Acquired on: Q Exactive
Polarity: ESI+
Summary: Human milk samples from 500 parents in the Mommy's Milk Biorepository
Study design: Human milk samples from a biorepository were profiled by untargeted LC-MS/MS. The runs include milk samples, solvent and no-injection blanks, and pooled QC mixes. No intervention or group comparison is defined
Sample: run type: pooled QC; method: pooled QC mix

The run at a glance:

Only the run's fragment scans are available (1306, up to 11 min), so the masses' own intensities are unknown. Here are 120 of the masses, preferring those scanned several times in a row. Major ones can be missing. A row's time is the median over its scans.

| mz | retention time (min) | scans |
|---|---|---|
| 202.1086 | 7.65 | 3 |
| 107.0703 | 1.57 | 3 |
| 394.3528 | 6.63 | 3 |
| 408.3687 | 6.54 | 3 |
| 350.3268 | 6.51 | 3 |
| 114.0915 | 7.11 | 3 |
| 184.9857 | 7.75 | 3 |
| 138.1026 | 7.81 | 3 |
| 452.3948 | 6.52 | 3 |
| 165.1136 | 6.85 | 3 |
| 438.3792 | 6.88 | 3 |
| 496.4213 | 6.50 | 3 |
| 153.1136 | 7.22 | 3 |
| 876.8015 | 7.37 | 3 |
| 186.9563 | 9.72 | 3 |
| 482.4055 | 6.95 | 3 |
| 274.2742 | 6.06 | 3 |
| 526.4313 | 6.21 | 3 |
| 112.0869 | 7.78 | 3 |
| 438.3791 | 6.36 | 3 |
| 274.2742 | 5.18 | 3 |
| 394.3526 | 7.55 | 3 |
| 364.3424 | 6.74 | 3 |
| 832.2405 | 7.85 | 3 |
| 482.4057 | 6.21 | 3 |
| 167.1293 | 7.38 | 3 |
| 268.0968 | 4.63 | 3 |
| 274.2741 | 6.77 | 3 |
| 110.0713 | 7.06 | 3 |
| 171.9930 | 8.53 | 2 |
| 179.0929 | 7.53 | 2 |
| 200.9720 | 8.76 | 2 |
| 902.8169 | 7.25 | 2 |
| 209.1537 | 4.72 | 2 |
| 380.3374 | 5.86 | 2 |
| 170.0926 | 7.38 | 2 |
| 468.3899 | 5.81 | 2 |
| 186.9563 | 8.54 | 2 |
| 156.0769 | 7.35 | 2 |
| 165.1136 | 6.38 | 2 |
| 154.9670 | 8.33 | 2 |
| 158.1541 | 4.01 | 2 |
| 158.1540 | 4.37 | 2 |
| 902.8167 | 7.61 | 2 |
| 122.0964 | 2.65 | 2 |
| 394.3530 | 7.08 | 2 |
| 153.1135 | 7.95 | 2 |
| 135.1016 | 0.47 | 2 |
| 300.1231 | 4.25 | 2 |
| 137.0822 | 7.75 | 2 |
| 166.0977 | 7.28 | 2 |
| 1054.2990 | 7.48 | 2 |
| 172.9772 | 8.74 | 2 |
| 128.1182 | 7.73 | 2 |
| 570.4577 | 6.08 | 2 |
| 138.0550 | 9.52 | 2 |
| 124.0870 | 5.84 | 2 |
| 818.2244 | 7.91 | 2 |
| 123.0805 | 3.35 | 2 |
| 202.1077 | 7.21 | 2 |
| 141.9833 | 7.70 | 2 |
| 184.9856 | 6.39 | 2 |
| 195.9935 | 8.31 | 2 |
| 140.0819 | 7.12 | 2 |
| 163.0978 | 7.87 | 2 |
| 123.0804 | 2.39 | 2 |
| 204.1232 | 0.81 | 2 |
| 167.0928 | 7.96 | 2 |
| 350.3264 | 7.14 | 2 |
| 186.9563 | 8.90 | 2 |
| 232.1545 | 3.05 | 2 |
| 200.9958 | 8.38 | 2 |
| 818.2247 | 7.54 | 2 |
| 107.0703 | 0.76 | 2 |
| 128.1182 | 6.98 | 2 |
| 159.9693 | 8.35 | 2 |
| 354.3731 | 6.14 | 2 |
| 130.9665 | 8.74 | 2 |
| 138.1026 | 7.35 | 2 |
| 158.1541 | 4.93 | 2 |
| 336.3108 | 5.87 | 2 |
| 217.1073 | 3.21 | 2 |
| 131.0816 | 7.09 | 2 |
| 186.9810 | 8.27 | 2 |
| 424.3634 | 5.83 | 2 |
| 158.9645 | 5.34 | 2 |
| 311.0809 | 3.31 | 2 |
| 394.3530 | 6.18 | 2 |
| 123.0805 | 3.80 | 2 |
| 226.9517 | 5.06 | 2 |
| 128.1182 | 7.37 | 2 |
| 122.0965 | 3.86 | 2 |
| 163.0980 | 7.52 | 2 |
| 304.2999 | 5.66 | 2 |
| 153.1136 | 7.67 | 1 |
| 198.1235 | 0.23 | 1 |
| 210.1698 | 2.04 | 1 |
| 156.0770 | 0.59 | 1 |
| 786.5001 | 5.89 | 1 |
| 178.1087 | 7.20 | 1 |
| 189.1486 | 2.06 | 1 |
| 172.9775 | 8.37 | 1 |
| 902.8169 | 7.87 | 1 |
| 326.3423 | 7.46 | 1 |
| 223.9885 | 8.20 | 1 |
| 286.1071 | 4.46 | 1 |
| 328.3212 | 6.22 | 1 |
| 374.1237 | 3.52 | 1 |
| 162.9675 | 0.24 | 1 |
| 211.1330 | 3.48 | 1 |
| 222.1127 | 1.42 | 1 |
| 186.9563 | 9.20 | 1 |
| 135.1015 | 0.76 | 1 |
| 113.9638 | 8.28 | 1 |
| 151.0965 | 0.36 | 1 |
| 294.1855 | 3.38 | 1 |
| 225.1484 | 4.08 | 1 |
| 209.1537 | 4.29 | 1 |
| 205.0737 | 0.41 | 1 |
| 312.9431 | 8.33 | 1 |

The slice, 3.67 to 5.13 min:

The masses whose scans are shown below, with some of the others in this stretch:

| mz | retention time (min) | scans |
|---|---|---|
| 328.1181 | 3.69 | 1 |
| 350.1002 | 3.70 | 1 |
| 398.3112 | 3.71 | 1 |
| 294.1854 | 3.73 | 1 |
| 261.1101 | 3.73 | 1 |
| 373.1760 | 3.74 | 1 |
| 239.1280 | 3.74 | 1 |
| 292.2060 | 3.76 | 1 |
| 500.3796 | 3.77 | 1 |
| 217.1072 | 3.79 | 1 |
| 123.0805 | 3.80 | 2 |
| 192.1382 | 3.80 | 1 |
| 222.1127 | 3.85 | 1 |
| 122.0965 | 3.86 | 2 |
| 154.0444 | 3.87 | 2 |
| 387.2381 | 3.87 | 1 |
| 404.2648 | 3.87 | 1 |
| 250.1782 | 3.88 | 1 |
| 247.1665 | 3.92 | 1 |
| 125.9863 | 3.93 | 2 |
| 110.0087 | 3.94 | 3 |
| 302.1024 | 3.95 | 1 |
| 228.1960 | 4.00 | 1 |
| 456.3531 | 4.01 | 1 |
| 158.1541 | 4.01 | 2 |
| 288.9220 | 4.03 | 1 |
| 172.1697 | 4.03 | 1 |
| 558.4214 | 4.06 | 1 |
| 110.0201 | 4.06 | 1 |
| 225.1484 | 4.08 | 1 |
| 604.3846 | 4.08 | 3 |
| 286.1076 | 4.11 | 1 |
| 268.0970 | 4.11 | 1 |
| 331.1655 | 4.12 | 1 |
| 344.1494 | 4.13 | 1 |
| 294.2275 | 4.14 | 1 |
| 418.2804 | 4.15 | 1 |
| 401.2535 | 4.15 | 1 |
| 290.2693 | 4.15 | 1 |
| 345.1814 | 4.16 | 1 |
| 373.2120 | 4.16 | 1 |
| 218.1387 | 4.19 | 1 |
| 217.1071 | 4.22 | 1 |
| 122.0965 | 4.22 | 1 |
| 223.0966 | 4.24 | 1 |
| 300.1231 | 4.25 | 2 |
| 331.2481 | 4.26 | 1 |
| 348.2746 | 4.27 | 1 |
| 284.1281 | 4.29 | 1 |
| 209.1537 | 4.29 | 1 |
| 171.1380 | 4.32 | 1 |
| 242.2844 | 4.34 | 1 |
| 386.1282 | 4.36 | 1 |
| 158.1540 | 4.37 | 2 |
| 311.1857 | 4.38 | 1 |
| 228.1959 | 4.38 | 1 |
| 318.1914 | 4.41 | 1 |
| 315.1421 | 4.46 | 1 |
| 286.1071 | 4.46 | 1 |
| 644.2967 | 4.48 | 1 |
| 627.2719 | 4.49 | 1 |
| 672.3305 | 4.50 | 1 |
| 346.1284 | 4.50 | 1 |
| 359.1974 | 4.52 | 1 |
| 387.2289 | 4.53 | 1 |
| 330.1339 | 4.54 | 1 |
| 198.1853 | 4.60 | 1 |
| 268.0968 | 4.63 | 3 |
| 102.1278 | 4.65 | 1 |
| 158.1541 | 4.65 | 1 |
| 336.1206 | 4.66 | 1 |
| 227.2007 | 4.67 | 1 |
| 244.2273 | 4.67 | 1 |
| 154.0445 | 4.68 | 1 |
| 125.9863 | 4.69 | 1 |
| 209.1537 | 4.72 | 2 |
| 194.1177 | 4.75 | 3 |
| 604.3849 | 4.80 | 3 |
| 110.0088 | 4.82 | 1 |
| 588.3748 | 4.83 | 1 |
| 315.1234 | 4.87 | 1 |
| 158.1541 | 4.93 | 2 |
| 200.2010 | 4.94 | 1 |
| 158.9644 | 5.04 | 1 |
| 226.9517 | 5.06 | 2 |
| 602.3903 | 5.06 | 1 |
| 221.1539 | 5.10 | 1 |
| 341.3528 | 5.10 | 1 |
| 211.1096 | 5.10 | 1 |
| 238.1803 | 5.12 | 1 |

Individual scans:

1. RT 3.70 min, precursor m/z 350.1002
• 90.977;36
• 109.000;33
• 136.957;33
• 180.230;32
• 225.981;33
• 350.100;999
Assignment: Ion formula C18H17NNaO5+; adduct and structure open. Another ion of the same compound would help confirm this.

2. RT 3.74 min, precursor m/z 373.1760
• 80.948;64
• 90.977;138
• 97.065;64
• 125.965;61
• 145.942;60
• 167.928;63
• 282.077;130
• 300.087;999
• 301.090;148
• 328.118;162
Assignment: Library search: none. Formula candidates: C20H25N2O5+, score 0.38. Mass differences fit C2H7N to 328.118. Fragments with one fitting formula: 97.065 C6H9O+.

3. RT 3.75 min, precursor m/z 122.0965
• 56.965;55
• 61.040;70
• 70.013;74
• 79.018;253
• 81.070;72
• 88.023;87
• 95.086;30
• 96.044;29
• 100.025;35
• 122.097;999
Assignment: Tentative composition C8H12N+. Another ion of the same compound would help confirm this.

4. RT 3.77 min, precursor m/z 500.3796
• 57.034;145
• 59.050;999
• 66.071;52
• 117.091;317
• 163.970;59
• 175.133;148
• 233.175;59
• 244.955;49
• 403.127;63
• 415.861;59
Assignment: [M+NH4]+ of C24H50O9, probably PPG (8), CC(O)COC(C)COC(C)COC(C)COC(C)COC(C)COC(C)COC(C)CO. Class: Organooxygen compounds.
Structure candidates for C24H50O9 [M+NH4]+, most likely first: PPG (8), CC(O)COC(C)COC(C)COC(C)COC(C)COC(C)COC(C)COC(C)CO 0.70 | CC(O)COC(C)COC(C)COC(C)COCC(C)OCC(C)OCC(C)OCC(C)O 0.06 | other 0.24
Annotated peaks: 57.034 C3H5O+ | 59.050 C3H7O+ | 117.091 C6H13O2+ | 175.133 C9H19O3+ | 233.175 C12H25O4+

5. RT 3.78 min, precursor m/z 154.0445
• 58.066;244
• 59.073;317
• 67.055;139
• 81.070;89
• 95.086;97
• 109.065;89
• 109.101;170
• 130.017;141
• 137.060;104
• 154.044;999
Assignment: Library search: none. No formula scored well. Fragments with one fitting formula: 109.065 C7H9O+, 81.070 C6H9+, 67.055 C5H7+.

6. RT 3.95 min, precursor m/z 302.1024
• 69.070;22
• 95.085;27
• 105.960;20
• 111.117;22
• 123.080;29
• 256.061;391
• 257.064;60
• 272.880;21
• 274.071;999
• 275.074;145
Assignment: Tentative composition C16H16NO5+.
Structure candidates for C16H15NO5 [M+H]+, most likely first: CCOC(=O)c1cn2c(cc1=O)-c1cc(O)c(O)cc1CC2 0.07 | CCOC(=O)c1cn2c3c(cc(OC)cc3c1=O)C(=O)CC2 0.07 | other 0.86
Annotated peaks: 256.061 C14H10NO4+ | 274.071 C14H12NO5+

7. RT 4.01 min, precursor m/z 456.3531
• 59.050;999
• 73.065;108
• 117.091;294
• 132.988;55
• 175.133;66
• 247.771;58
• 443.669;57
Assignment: Likely formula C22H46O8 ([M+NH4]+, ion C22H50NO8+). Class: Organooxygen compounds.
Annotated peaks: 59.050 C3H7O+ | 73.065 C4H9O+ | 117.091 C6H13O2+ | 175.133 C9H19O3+

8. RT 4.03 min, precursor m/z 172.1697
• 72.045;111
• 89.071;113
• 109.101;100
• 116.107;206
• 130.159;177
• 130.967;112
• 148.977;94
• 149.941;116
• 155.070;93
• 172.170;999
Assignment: Likely formula C10H21NO ([M+H]+, ion C10H22NO+).

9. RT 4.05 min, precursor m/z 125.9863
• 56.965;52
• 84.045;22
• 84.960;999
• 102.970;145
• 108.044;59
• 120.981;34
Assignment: Reads as calcium adduct ion (CaC3H4NO2+).

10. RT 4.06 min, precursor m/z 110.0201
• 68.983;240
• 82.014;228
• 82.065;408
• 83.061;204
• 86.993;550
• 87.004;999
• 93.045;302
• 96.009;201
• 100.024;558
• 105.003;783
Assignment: Likely inorganic or metal-containing ion.

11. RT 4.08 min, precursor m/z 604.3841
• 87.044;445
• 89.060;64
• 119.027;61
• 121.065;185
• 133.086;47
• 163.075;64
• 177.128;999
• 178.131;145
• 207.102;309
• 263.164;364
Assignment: [M+NH4]+ of C34H50O8, probably Cc1cc(CCC(=O)OCCOCCOCCOC(=O)CCc2cc(C)c(O)c(C(C)(C)C)c2)cc(C(C)(C)C)c1O. Class: Benzene and substituted derivatives.
Structure candidates for C34H50O8 [M+NH4]+, most likely first: Cc1cc(CCC(=O)OCCOCCOCCOC(=O)CCc2cc(C)c(O)c(C(C)(C)C)c2)cc(C(C)(C)C)c1O 0.82 | other 0.18
Annotated peaks: 87.044 C4H7O2+ | 121.065 C8H9O+ | 163.075 C10H11O2+ | 177.128 C12H17O+ | 207.102 C12H15O3+ | 263.164 C16H23O3+

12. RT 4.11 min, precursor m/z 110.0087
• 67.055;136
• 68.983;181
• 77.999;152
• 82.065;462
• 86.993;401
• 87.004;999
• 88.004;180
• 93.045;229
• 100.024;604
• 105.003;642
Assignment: Reads as magnesium adduct ion (MgC3H4NO2+).

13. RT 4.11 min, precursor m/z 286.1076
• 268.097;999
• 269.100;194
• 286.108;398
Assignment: [M+H]+ of C16H15NO4, probably Coumarin 343, O=C(O)c1cc2cc3c4c(c2oc1=O)CCCN4CCC3. Class: Coumarins and derivatives.
Structure candidates for C16H15NO4 [M+H]+, most likely first: Coumarin 343, O=C(O)c1cc2cc3c4c(c2oc1=O)CCCN4CCC3 0.82 | other 0.18
Annotated peaks: 268.097 C16H14NO3+ | 286.108 C16H16NO4+ precursor

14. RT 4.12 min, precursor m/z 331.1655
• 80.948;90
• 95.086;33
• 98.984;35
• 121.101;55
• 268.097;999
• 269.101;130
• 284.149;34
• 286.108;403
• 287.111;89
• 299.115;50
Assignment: [M+NH4]+ of C18H19NO4, probably Coumarin 314, CCOC(=O)c1cc2cc3c4c(c2oc1=O)CCCN4CCC3. Class: Coumarins and derivatives.
Structure candidates for C18H19NO4 [M+NH4]+, most likely first: Coumarin 314, CCOC(=O)c1cc2cc3c4c(c2oc1=O)CCCN4CCC3 0.86 | other 0.14
Annotated peaks: 121.101 C9H13+ | 268.097 C16H14NO3+ | 286.108 C16H16NO4+

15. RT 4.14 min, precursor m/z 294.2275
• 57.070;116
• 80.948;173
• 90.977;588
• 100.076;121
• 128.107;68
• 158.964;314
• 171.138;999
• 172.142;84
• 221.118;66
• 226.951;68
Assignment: Likely formula C14H28O5 ([M+NH4]+, ion C14H32NO5+). Some main peaks are unassigned, so the spectrum may be mixed.

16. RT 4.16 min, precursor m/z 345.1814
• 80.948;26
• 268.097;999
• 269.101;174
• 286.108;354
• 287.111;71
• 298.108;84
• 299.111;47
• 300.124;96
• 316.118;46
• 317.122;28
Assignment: Tentative composition C19H25N2O4+. Another ion of the same compound would help confirm this.
Annotated peaks: 268.097 C16H14NO3+ | 286.108 C16H16NO4+ | 300.124 C17H18NO4+

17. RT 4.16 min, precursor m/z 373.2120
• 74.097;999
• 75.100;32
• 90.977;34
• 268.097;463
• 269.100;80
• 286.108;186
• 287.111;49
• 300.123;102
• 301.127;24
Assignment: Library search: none. Formula candidates: C21H29N2O4+, score 0.22. Fragments with one fitting formula: 74.097 C4H12N+.

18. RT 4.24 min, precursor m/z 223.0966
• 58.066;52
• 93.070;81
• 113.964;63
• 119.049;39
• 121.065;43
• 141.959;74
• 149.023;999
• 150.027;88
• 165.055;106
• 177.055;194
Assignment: Likely Diethyl phthalate, CCOC(=O)c1ccccc1C(=O)OCC or a close isomer (C12H14O4, [M+H]+). Class: Benzene and substituted derivatives.
Structure candidates for C12H14O4 [M+H]+, most likely first: Diethyl phthalate, CCOC(=O)c1ccccc1C(=O)OCC 0.45 | other 0.55
Annotated peaks: 93.070 C7H9+ | 121.065 C8H9O+ | 149.023 C8H5O3+ | 165.055 C9H9O3+ | 177.055 C10H9O3+

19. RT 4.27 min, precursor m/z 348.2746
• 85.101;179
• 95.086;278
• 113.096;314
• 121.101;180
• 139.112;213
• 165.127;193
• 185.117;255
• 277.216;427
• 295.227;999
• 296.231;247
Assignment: Tentatively the lipid FA 18:1;O3 (C18H34O5, [M+NH4]+).
Annotated peaks: 85.101 C6H13+ | 95.086 C7H11+ | 113.096 C7H13O+ | 121.101 C9H13+ | 139.112 C9H15O+ | 165.127 C11H17O+ | 185.117 C10H17O3+ | 277.216 C18H29O2+ | 295.227 C18H31O3+

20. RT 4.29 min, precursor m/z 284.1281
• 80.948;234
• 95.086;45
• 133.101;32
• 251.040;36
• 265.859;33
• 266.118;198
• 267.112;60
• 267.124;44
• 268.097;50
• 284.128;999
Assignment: Tentative composition C17H18NO3+.

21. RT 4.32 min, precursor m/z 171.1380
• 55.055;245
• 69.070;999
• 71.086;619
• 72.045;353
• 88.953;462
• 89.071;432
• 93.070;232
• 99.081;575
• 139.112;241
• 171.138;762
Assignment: Likely formula C10H18O2 ([M+H]+, ion C10H19O2+).
Annotated peaks: 55.055 C4H7+ | 69.070 C5H9+ | 71.086 C5H11+ | 93.070 C7H9+ | 99.081 C6H11O+ | 139.112 C9H15O+ | 171.138 C10H19O2+ precursor

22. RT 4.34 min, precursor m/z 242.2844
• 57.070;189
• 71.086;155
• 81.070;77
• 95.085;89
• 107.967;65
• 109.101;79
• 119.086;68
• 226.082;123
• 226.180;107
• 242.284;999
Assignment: Ion formula C16H36N+; adduct and structure open.

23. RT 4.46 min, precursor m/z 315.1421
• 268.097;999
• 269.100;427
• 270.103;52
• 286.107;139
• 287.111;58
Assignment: [M+H]+ of C18H19NO4, probably Coumarin 314, CCOC(=O)c1cc2cc3c4c(c2oc1=O)CCCN4CCC3. Class: Coumarins and derivatives. The selected precursor is its M+1 isotope peak.

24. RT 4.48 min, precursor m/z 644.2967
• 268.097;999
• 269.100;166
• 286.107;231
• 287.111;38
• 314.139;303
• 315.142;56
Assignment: Tentatively Coumarin 314, CCOC(=O)c1cc2cc3c4c(c2oc1=O)CCCN4CCC3 (C18H19NO4, [2M+NH4]+). Another ion of the same compound would help confirm this.
Annotated peaks: 268.097 C16H14NO3+ | 286.107 C16H16NO4+ | 314.139 C18H20NO4+

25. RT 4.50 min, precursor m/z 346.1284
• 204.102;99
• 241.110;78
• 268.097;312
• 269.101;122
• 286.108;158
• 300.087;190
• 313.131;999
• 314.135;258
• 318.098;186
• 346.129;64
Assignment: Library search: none. Formula candidates: C18H20NO6+, score 0.88. Top candidate: [M+H]+ of C18H19NO6. Assuming C18H20NO6+: assigned product ions: 318.098 C16H16NO6+, 300.087 C16H14NO5+, 286.108 C16H16NO4+, 268.097 C16H14NO3+, 204.102 C12H14NO2+. Mass differences fit C2H4 to 318.098, C2H6O to 300.087, C2H4O2 to 286.108.

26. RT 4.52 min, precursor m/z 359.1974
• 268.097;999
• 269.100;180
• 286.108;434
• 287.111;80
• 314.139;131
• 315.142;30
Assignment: Tentative composition C20H27N2O4+. Some main peaks are unassigned, so the spectrum may be mixed.

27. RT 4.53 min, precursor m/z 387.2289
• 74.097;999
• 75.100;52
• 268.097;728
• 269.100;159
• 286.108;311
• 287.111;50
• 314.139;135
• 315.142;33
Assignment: Likely formula C22H30N2O4 ([M+H]+, ion C22H31N2O4+).
Annotated peaks: 74.097 C4H12N+ | 286.108 C16H16NO4+ | 314.139 C18H20NO4+

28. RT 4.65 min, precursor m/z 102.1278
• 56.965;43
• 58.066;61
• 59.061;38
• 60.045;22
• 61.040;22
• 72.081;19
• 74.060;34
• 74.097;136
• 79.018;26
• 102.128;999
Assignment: Likely formula C6H15N ([M+H]+, ion C6H16N+). Class: Organonitrogen compounds.
Structure candidates for C6H15N [M+H]+, most likely first: Triethylamine, CCN(CC)CC 0.42 | other 0.58
Annotated peaks: 58.066 C3H8N+ | 72.081 C4H10N+ | 74.097 C4H12N+ | 102.128 C6H16N+ precursor

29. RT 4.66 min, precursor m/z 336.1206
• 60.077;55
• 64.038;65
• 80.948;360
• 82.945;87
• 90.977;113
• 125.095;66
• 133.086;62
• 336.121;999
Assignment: Ion formula C18H19NNaO4+; adduct and structure open. Another ion of the same compound would help confirm this.

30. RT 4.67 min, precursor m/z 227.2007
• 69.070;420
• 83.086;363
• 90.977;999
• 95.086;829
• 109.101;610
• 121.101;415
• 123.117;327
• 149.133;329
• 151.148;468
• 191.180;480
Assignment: Ion formula C14H27O2+; adduct and structure open.
Annotated peaks: 69.070 C5H9+ | 83.086 C6H11+ | 95.086 C7H11+ | 109.101 C8H13+ | 121.101 C9H13+ | 123.117 C9H15+ | 149.133 C11H17+ | 151.148 C11H19+ | 191.180 C14H23+

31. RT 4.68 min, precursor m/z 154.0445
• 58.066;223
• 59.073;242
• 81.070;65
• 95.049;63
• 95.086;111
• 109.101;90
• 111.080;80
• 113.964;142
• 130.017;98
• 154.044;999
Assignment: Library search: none. No formula scored well. Fragments with one fitting formula: 95.049 C6H7O+, 81.070 C6H9+.

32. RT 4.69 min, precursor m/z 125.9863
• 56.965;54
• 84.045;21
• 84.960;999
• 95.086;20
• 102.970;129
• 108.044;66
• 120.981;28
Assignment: Reads as calcium adduct ion (CaC3H4NO2+).

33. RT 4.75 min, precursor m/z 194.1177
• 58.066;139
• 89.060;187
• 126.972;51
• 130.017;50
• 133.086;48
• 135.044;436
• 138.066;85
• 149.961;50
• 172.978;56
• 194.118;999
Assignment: Tentative composition C11H16NO2+.
Structure candidates for C11H16NO2 [M]+, most likely first: (3-carboxyphenyl)methyl-trimethylazanium, C[N+](C)(C)Cc1cccc(C(=O)O)c1 0.41 | (4-carboxyphenyl)methyl-trimethylazanium, C[N+](C)(C)Cc1ccc(C(=O)O)cc1 0.05 | other 0.54
Annotated peaks: 58.066 C3H8N+ | 135.044 C8H7O2+ | 194.118 C11H16NO2+ precursor

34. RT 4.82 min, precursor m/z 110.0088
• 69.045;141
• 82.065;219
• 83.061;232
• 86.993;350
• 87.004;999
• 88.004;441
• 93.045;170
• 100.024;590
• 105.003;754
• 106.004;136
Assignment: Reads as magnesium adduct ion (MgC3H4NO2+). This scan alone may not settle the call.

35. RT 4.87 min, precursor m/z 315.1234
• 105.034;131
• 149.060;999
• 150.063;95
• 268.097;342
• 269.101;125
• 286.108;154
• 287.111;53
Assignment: Tentatively Diethylene glycol dibenzoate, O=C(OCCOCCOC(=O)c1ccccc1)c1ccccc1 (C18H18O5, [M+H]+).
Structure candidates for C18H18O5 [M+H]+, most likely first: Diethylene glycol dibenzoate, O=C(OCCOCCOC(=O)c1ccccc1)c1ccccc1 0.64 | other 0.36
Annotated peaks: 105.034 C7H5O+ | 149.060 C9H9O2+

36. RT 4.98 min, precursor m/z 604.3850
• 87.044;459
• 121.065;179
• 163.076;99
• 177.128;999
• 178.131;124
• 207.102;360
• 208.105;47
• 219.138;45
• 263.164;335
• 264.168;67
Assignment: [M+NH4]+ of C34H50O8, probably Cc1cc(CCC(=O)OCCOCCOCCOC(=O)CCc2cc(C)c(O)c(C(C)(C)C)c2)cc(C(C)(C)C)c1O. Class: Benzene and substituted derivatives.
Structure candidates for C34H50O8 [M+NH4]+, most likely first: Cc1cc(CCC(=O)OCCOCCOCCOC(=O)CCc2cc(C)c(O)c(C(C)(C)C)c2)cc(C(C)(C)C)c1O 0.85 | other 0.15
Annotated peaks: 87.044 C4H7O2+ | 121.065 C8H9O+ | 163.076 C10H11O2+ | 177.128 C12H17O+ | 207.102 C12H15O3+ | 219.138 C14H19O2+ | 263.164 C16H23O3+

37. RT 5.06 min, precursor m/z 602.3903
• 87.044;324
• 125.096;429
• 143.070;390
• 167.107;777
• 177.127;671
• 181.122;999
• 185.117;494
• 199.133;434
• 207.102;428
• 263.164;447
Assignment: [M+NH4]+ of C31H52O10; a weak lead is CCC(O)CC1CCC(C(C)C(=O)OC(C)CC2CCC(C(C)C(=O)OC(C)CC3CCC(C(C)C(=O)O)O3)O2)O1 or something close to it. Class: Carboxylic acids and derivatives.
Structure candidates for C31H52O10 [M+NH4]+, most likely first: CCC(O)CC1CCC(C(C)C(=O)OC(C)CC2CCC(C(C)C(=O)OC(C)CC3CCC(C(C)C(=O)O)O3)O2)O1 0.20 | other 0.80
Annotated peaks: 87.044 C4H7O2+ | 125.096 C8H13O+ | 143.070 C7H11O3+ | 167.107 C10H15O2+ | 177.127 C12H17O+ | 181.122 C11H17O2+ | 185.117 C10H17O3+ | 199.133 C11H19O3+ | 207.102 C12H15O3+ | 263.164 C16H23O3+

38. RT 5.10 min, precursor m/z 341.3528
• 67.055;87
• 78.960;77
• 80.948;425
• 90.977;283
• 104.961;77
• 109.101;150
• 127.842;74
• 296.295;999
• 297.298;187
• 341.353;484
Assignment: Likely formula C21H44N2O ([M+H]+, ion C21H45N2O+). Class: Fatty Acyls.
Structure candidates for C21H44N2O [M+H]+, most likely first: N-[3-(dimethylamino)propyl]hexadecanamide, CCCCCCCCCCCCCCCC(=O)NCCCN(C)C 0.45 | N-[2-(dimethylamino)ethyl]heptadecanamide, CCCCCCCCCCCCCCCCC(=O)NCCN(C)C 0.08 | other 0.47
Annotated peaks: 67.055 C5H7+ | 109.101 C8H13+ | 296.295 C19H38NO+ | 341.353 C21H45N2O+ precursor

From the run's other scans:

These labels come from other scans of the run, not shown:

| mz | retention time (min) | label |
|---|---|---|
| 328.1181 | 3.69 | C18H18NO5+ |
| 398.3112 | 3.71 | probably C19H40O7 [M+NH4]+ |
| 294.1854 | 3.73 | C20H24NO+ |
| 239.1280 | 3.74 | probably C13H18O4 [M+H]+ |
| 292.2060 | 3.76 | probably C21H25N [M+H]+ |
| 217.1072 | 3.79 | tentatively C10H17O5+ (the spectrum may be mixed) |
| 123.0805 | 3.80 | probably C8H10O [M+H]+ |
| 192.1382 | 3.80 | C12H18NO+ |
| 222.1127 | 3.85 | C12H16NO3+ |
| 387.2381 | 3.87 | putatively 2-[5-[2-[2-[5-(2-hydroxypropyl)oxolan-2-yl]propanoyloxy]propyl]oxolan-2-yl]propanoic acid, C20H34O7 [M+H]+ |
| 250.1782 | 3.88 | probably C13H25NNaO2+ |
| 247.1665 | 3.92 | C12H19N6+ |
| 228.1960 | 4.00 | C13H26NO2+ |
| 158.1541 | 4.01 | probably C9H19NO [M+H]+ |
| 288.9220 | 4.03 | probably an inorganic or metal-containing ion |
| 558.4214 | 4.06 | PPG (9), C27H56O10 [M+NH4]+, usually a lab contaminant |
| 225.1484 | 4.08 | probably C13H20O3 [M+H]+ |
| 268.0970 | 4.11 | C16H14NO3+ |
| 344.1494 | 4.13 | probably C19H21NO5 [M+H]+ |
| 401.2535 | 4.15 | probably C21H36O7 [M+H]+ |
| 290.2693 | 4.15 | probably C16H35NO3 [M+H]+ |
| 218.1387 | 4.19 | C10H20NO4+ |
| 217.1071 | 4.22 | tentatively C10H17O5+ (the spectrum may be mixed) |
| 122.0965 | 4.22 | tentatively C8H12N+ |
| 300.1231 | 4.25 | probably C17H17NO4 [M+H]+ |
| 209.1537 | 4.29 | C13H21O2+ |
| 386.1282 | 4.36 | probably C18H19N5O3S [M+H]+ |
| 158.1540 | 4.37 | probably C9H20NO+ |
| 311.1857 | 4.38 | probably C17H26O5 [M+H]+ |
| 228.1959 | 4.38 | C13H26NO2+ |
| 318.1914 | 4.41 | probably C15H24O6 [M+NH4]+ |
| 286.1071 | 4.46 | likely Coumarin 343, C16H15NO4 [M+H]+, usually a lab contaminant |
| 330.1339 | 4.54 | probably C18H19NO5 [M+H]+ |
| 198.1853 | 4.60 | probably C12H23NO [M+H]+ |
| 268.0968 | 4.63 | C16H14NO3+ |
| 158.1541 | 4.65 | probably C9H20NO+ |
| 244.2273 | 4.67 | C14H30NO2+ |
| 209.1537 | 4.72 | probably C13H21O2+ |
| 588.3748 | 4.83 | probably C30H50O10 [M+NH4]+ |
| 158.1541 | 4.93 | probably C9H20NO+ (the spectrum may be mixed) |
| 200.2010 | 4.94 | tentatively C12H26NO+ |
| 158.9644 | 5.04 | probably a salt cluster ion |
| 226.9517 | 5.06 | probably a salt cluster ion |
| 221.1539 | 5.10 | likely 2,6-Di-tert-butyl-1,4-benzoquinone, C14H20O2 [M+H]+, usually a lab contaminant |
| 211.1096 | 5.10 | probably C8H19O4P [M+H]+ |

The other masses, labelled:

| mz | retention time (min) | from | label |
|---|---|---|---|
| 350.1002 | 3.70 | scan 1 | probably C18H17NNaO5+ |
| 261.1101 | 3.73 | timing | probably [M+Na]+ of the molecule that gives 239.1280 (C13H18O4) |
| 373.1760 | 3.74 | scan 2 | not assigned |
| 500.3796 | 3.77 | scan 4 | likely PPG (8), C24H50O9 [M+NH4]+, usually a lab contaminant |
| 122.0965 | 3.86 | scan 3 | tentatively C8H12N+ |
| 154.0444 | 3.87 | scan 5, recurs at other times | not assigned (perhaps background, or a peak's tail) |
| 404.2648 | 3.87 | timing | probably [M+NH4]+ of the molecule that gives 387.2381 (C20H34O7) |
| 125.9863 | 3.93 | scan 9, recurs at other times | probably a calcium adduct ion (perhaps background, or a peak's tail) |
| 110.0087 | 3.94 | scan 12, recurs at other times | probably a magnesium adduct ion (perhaps background, or a peak's tail) |
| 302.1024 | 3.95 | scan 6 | tentatively C16H16NO5+ |
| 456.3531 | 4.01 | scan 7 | probably C22H46O8 [M+NH4]+ |
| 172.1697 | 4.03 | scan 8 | probably C10H21NO [M+H]+ |
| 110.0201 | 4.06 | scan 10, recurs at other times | probably an inorganic or metal-containing ion (perhaps background, or a peak's tail) |
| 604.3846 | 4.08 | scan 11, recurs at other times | likely Cc1cc(CCC(=O)OCCOCCOCCOC(=O)CCc2cc(C)c(O)c(C(C)(C)C)c2)cc(C(C)(C)C)c1O, C34H50O8 [M+NH4]+, usually a lab contaminant (perhaps background, or a peak's tail) |
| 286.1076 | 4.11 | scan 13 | likely Coumarin 343, C16H15NO4 [M+H]+, usually a lab contaminant |
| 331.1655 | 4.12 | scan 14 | likely Coumarin 314, C18H19NO4 [M+NH4]+, usually a lab contaminant |
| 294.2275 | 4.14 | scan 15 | probably C14H28O5 [M+NH4]+ (the spectrum may be mixed) |
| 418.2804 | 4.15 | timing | probably [M+NH4]+ of the molecule that gives 401.2535 (C21H36O7) |
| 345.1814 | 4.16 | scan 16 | tentatively C19H25N2O4+ |
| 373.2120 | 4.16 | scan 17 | not assigned |
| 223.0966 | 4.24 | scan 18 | likely Diethyl phthalate or an isomer, C12H14O4 [M+H]+, usually a lab contaminant |
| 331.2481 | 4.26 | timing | probably [M+H]+ of the molecule that gives 348.2746 (tentatively FA 18:1;O3) |
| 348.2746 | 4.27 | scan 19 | tentatively FA 18:1;O3, C18H34O5 [M+NH4]+ |
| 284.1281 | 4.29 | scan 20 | tentatively C17H18NO3+ |
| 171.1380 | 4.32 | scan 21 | probably C10H18O2 [M+H]+ |
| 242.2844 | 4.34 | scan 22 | probably C16H36N+ |
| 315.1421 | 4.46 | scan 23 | perhaps an isotope peak of C18H20NO4+ |
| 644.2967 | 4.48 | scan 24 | tentatively Coumarin 314, C18H19NO4 [2M+NH4]+, usually a lab contaminant |
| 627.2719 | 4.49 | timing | probably [2M+H]+ of the molecule that gives 644.2967 (tentatively Coumarin 314), usually a lab contaminant |
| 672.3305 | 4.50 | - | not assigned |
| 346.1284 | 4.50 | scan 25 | not assigned |
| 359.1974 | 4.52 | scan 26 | tentatively C20H27N2O4+ (the spectrum may be mixed) |
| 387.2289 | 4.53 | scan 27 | probably C22H30N2O4 [M+H]+ |
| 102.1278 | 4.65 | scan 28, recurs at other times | probably C6H15N [M+H]+ (perhaps background, or a peak's tail) |
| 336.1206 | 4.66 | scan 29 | probably C18H19NNaO4+ |
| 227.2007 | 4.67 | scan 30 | C14H27O2+ |
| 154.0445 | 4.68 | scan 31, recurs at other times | not assigned (perhaps background, or a peak's tail) |
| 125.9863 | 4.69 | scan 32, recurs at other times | probably a calcium adduct ion (perhaps background, or a peak's tail) |
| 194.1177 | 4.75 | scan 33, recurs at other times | tentatively C11H16NO2+ (perhaps background, or a peak's tail) |
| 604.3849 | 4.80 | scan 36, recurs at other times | likely Cc1cc(CCC(=O)OCCOCCOCCOC(=O)CCc2cc(C)c(O)c(C(C)(C)C)c2)cc(C(C)(C)C)c1O, C34H50O8 [M+NH4]+, usually a lab contaminant (perhaps background, or a peak's tail) |
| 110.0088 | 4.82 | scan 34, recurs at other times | probably a magnesium adduct ion (perhaps background, or a peak's tail) |
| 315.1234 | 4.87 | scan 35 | tentatively Diethylene glycol dibenzoate, C18H18O5 [M+H]+, usually a lab contaminant |
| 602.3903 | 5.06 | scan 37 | tentatively CCC(O)CC1CCC(C(C)C(=O)OC(C)CC2CCC(C(C)C(=O)OC(C)CC3CCC(C(C)C(=O)O)O3)O2)O1 or an isomer, C31H52O10 [M+NH4]+ |
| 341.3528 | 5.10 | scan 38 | probably C21H44N2O [M+H]+ |
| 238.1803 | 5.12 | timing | probably [M+NH4]+ of the molecule that gives 221.1539 (likely 2,6-Di-tert-butyl-1,4-benzoquinone), usually a lab contaminant |

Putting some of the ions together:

- At 3.74 min, 2 masses probably come from one molecule, C13H18O4: 239.1280 [M+H]+ and 261.1101 [M+Na]+.
- At 3.87 min, 2 masses probably come from one molecule, putatively 2-[5-[2-[2-[5-(2-hydroxypropyl)oxolan-2-yl]propanoyloxy]propyl]oxolan-2-yl]propanoic acid (C20H34O7): 387.2381 [M+H]+ and 404.2648 [M+NH4]+.
- At 4.15 min, 2 masses probably come from one molecule, C21H36O7: 401.2535 [M+H]+ and 418.2804 [M+NH4]+.
- At 4.27 min, 2 masses probably come from one molecule, tentatively FA 18:1;O3 (C18H34O5): 348.2746 [M+NH4]+ and 331.2481 [M+H]+.
- At 4.48 min, 2 masses probably come from one molecule, tentatively Coumarin 314 (C18H19NO4), usually a lab contaminant: 644.2967 [2M+NH4]+ and 627.2719 [2M+H]+.
- At 5.10 min, 2 masses probably come from one molecule, likely 2,6-Di-tert-butyl-1,4-benzoquinone (C14H20O2), usually a lab contaminant: 221.1539 [M+H]+ and 238.1803 [M+NH4]+.